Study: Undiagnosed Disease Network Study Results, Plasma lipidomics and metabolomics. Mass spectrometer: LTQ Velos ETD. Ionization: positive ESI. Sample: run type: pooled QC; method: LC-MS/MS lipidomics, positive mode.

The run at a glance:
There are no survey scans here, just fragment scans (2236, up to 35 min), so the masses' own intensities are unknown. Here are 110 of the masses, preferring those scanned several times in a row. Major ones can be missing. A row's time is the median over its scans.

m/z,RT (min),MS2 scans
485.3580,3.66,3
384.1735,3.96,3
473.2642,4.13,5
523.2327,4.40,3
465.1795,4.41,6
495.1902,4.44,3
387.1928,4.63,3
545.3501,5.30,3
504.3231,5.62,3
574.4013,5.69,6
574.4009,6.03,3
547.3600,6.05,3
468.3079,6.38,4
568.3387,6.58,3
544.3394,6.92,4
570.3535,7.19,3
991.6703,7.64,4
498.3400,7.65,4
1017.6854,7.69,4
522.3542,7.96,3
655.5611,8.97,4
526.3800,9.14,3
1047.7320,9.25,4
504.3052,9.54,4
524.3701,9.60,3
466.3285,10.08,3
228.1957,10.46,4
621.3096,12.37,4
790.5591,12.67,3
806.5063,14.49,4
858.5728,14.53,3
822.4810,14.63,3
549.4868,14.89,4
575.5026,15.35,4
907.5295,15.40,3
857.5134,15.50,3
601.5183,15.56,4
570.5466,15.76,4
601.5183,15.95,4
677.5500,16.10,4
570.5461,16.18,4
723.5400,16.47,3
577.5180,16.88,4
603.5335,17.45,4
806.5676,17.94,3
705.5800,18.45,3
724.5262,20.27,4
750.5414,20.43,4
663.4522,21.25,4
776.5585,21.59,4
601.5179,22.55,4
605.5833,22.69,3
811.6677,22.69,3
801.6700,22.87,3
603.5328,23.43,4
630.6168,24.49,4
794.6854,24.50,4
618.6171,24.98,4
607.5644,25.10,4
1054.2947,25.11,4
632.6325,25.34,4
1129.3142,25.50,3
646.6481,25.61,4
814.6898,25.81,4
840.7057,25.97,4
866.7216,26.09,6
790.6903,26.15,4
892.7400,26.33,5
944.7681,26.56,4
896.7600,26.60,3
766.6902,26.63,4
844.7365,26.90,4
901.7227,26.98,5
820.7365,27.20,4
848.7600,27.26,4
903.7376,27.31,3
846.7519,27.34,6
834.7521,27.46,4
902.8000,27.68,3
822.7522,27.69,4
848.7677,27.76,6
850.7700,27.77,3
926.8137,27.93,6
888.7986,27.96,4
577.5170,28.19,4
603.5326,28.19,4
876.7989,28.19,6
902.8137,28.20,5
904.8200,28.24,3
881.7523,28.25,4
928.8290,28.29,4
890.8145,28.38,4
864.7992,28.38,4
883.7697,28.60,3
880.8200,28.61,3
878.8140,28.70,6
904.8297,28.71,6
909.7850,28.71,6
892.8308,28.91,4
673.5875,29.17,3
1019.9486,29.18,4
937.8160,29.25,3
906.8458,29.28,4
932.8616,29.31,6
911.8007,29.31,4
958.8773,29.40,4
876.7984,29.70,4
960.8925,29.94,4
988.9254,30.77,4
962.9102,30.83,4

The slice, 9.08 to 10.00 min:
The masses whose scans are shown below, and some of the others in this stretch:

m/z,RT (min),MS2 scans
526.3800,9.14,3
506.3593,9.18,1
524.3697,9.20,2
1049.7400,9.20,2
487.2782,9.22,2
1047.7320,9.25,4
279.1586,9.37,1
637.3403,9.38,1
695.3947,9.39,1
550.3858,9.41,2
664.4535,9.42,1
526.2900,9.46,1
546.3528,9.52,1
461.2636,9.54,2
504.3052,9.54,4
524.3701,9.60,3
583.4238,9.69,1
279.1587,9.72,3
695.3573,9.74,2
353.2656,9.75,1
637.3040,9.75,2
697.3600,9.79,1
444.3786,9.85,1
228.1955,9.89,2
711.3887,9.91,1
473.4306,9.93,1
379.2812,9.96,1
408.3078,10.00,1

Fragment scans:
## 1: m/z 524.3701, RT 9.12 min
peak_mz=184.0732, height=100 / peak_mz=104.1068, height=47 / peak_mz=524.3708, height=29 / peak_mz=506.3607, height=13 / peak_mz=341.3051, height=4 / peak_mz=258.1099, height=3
Lipid: LPC 18:0 (C26H54NO7P, [M+H]+).
Peak formulas, by exact mass: m/z 104.1068 C5H14NO+ | m/z 184.0732 C5H15NO4P+ | m/z 506.3607 C26H53NO6P+ (loss of H2O) | m/z 524.3708 precursor

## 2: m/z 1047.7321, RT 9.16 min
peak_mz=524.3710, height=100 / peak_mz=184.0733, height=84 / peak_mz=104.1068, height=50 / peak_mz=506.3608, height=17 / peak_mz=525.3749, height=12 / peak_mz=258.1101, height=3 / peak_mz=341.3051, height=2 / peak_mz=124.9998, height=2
Appears at about the same time as scan 1, and the two masses fit one molecule, C26H54NO7P, as [M+H]+ there and [2M+H]+ here. So this ion is probably C52H109N2O14P2+.
Peak formulas, by exact mass: m/z 104.1068 C5H14NO+ | m/z 184.0733 C5H15NO4P+

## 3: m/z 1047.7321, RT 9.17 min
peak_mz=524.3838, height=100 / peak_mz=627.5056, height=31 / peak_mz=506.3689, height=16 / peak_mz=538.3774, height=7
Appears at about the same time as scan 1, and together they fit one molecule, C26H54NO7P, as [M+H]+ there and [2M+H]+ here. That would make the ion C52H109N2O14P2+.

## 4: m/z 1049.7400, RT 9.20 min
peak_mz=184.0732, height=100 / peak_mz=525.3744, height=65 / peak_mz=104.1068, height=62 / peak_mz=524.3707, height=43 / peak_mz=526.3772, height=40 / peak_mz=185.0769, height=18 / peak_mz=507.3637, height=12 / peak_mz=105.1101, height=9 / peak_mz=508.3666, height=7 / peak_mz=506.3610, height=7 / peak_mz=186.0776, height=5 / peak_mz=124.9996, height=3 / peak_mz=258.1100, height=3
Ion formula C52H109N2O14P2+; adduct and structure open. The selected precursor is its M+2 isotope peak. (p = 0.95)

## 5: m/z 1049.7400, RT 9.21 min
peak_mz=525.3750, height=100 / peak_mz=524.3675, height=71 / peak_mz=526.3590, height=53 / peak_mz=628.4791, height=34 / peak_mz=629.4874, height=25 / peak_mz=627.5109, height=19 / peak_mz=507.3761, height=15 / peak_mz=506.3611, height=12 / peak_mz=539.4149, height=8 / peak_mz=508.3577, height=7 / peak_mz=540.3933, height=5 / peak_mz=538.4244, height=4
Ion formula C52H109N2O14P2+; adduct and structure open. The selected precursor is its M+2 isotope peak.

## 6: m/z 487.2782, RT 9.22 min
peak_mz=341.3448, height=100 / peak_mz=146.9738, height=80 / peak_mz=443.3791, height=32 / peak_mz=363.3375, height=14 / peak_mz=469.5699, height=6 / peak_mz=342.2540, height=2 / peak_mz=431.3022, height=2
Best ion formula, uncertain: C23H45NaO7P+. A better scan would help confirm this.

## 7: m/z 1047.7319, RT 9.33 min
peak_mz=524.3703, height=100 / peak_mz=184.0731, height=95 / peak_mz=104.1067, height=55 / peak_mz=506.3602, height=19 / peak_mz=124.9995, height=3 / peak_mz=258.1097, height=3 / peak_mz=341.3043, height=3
This mass peaks at the same time as that of scan 1, and the two masses fit one molecule, C26H54NO7P, as [M+H]+ there and [2M+H]+ here. So this ion is probably C52H109N2O14P2+.
Peak formulas, by exact mass: m/z 104.1067 C5H14NO+ | m/z 184.0731 C5H15NO4P+

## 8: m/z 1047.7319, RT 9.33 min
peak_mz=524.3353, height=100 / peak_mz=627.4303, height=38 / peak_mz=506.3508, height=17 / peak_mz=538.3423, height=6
This mass peaks at the same time as that of scan 1, and the two masses fit one molecule, C26H54NO7P, as [M+H]+ there and [2M+H]+ here. So this ion is probably C52H109N2O14P2+.

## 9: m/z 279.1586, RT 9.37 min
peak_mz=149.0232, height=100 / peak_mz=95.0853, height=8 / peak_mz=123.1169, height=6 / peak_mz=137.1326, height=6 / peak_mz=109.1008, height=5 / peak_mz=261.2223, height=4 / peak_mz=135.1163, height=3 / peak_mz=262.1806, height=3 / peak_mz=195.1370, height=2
[M+H]+ of C16H22O4; a weak lead is Dibutyl phthalate, CCCCOC(=O)c1ccccc1C(=O)OCCCC or something close to it. (p = 0.51). Likely class: Benzene and substituted derivatives.
Peak formulas, by exact mass: m/z 95.0853 C7H11+ (loss of C9H12O4) | m/z 109.1008 C8H13+ (loss of C8H10O4) | m/z 123.1169 C9H15+ (loss of C7H8O4) | m/z 137.1326 C10H17+ (loss of C6H6O4) | m/z 149.0232 C8H5O3+ (loss of C8H18O)

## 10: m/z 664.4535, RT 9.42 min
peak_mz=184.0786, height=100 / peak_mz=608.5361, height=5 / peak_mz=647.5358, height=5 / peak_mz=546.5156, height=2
Best ion formula, uncertain: C34H67NO9P+. A better scan would help confirm this. Much of the strong signal is not assigned to this ion.

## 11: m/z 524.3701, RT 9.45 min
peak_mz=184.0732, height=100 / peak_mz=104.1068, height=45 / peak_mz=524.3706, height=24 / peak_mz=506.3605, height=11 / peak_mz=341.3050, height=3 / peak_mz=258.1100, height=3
Fragments are those of a lysophosphatidylcholine. Mass fits LPC 18:0, C26H54NO7P, as [M+H]+.
Peak formulas, by exact mass: m/z 104.1068 C5H14NO+ | m/z 184.0732 C5H15NO4P+ | m/z 506.3605 C26H53NO6P+ (loss of H2O) | m/z 524.3706 precursor

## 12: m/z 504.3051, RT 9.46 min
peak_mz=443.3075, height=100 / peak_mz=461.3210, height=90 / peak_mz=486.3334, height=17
Ion formula C23H48NNaO7P+; adduct and structure open. A better scan would help confirm this. Much of the strong signal is not assigned to this ion.

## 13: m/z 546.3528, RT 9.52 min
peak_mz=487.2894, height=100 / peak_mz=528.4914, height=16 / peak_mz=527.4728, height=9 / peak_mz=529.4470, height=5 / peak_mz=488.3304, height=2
Comes out with scan 11, and together they fit one molecule, C26H54NO7P, as [M+H]+ there and [M+Na]+ here. So this ion is probably C26H54NNaO7P+.

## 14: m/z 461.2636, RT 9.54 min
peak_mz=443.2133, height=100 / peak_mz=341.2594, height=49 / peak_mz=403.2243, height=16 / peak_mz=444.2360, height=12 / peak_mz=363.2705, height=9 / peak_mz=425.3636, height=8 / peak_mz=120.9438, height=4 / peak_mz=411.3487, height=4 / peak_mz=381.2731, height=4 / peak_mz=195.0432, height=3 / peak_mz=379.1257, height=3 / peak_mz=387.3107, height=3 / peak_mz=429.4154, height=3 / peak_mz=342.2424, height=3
Ion formula C21H43NaO7P+; adduct and structure open. A better scan would help confirm this. Much of the strong signal is not assigned to this ion.

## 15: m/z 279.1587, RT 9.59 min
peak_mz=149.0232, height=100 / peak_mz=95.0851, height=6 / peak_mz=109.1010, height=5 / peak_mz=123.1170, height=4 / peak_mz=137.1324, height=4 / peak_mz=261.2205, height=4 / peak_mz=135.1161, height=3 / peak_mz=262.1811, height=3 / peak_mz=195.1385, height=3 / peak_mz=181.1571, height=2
[M+H]+ of C16H22O4; a weak lead is Dibutyl phthalate, CCCCOC(=O)c1ccccc1C(=O)OCCCC or something close to it. (p = 0.51). Likely class: Benzene and substituted derivatives.
Peak formulas, by exact mass: m/z 95.0851 C7H11+ (loss of C9H12O4) | m/z 109.1010 C8H13+ (loss of C8H10O4) | m/z 123.1170 C9H15+ (loss of C7H8O4) | m/z 137.1324 C10H17+ (loss of C6H6O4) | m/z 149.0232 C8H5O3+ (loss of C8H18O)

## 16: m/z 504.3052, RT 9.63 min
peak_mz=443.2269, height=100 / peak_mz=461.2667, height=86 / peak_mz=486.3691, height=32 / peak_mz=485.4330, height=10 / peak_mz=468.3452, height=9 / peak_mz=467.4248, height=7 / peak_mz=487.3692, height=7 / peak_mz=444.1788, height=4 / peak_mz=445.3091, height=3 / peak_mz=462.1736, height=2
Ion formula C23H48NNaO7P+; adduct and structure open. A better scan would help confirm this. Much of the strong signal is not assigned to this ion.

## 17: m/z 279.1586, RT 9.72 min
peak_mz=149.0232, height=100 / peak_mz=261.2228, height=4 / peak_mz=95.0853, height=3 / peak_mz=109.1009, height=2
[M+H]+ of C16H22O4; a weak lead is Dibutyl phthalate, CCCCOC(=O)c1ccccc1C(=O)OCCCC or something close to it. (p = 0.52). Likely class: Benzene and substituted derivatives.
Peak formulas, by exact mass: m/z 149.0232 C8H5O3+ (loss of C8H18O)

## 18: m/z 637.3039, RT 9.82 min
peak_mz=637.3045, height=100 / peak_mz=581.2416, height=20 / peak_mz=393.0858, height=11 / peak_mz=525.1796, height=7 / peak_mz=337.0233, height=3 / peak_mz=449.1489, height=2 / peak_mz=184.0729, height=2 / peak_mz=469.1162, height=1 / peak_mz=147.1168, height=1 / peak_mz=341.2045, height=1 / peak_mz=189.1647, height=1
Precursor loses C4H8 to 581.2416. Candidate ion formulas, none certain: C29H49O15+ 0.70. The first would be C29H48O15 as [M+H]+. If C29H49O15+: fragment formulas: 581.2416 C25H41O15+, 525.1796 C21H33O15+, 469.1162 C17H25O15+, 449.1489 C15H29O15+, 393.0858 C11H21O15+, 147.1168 C11H15+. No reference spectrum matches.

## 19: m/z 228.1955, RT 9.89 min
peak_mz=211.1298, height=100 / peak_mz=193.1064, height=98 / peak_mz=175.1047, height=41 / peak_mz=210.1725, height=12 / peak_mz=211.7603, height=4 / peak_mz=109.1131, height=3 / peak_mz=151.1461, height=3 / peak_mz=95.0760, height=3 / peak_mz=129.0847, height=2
Best ion formula, uncertain: C13H26NO2+. A better scan would help confirm this. Much of the strong signal is not assigned to this ion.

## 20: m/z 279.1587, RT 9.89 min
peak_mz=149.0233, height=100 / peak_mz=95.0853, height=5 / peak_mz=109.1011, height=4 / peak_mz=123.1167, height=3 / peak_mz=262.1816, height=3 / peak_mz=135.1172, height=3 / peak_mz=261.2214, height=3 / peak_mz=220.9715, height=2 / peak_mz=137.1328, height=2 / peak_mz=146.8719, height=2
[M+H]+ of C16H22O4; a weak lead is Dibutyl phthalate, CCCCOC(=O)c1ccccc1C(=O)OCCCC or something close to it. (p = 0.51). Likely class: Benzene and substituted derivatives.
Peak formulas, by exact mass: m/z 95.0853 C7H11+ (loss of C9H12O4) | m/z 109.1011 C8H13+ (loss of C8H10O4) | m/z 149.0233 C8H5O3+ (loss of C8H18O)

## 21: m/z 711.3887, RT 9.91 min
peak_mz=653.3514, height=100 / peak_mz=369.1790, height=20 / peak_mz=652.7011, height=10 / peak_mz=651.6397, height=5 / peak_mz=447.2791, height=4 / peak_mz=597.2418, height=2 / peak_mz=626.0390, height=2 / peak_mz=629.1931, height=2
No formula scored well. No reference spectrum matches.

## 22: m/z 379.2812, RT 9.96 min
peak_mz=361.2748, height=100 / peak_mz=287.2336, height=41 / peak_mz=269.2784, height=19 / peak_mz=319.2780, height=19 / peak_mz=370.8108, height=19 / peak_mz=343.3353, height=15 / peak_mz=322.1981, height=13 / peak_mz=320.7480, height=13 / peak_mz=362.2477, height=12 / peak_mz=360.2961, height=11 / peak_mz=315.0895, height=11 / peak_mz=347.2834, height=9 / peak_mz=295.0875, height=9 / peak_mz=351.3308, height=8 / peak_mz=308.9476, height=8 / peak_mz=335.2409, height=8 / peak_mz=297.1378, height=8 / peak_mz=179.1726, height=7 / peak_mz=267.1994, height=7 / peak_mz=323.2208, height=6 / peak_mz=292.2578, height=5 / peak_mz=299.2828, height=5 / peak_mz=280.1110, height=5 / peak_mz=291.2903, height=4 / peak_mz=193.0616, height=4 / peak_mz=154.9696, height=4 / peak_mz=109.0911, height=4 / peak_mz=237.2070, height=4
Ion formula C21H40NaO4+; adduct and structure open. This ion alone may not settle the call.

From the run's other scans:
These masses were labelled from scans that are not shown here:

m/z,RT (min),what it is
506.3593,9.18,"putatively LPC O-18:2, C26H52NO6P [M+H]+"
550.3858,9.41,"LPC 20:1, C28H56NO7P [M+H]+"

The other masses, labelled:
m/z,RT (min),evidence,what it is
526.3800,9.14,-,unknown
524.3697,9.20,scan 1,"LPC 18:0, C26H54NO7P [M+H]+"
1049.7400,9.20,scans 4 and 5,perhaps an isotope peak of C52H109N2O14P2+
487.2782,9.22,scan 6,tentatively C23H45NaO7P+
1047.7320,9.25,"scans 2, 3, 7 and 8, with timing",probably [2M+H]+ of the molecule that gives 524.3697 (LPC 18:0)
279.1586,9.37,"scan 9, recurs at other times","tentatively Dibutyl phthalate or an isomer, C16H22O4 [M+H]+, usually a lab contaminant (perhaps background, or a peak's tail)"
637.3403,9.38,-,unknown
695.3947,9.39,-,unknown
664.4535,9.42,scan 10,tentatively C34H67NO9P+ (the spectrum may be mixed)
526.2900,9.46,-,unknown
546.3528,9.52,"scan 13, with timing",probably [M+Na]+ of the molecule that gives 524.3701 (LPC 18:0)
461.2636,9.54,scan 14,probably C21H43NaO7P+ (the spectrum may be mixed)
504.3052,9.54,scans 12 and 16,probably C23H48NNaO7P+ (the spectrum may be mixed)
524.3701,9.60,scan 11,"LPC 18:0, C26H54NO7P [M+H]+"
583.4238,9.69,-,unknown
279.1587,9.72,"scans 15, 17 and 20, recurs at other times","tentatively Dibutyl phthalate or an isomer, C16H22O4 [M+H]+, usually a lab contaminant (perhaps background, or a peak's tail)"
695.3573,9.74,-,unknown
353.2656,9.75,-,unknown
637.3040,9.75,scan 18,unknown
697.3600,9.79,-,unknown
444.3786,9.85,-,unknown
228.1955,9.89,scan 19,tentatively C13H26NO2+ (the spectrum may be mixed)
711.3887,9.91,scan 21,unknown
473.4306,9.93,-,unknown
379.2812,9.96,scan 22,probably C21H40NaO4+
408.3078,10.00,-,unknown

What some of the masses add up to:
- At 9.20 min, 2 masses probably come from one molecule, LPC 18:0 (C26H54NO7P): 524.3697 [M+H]+ and 1047.7320 [2M+H]+.
- At 9.60 min, 2 masses probably come from one molecule, LPC 18:0 (C26H54NO7P): 524.3701 [M+H]+ and 546.3528 [M+Na]+.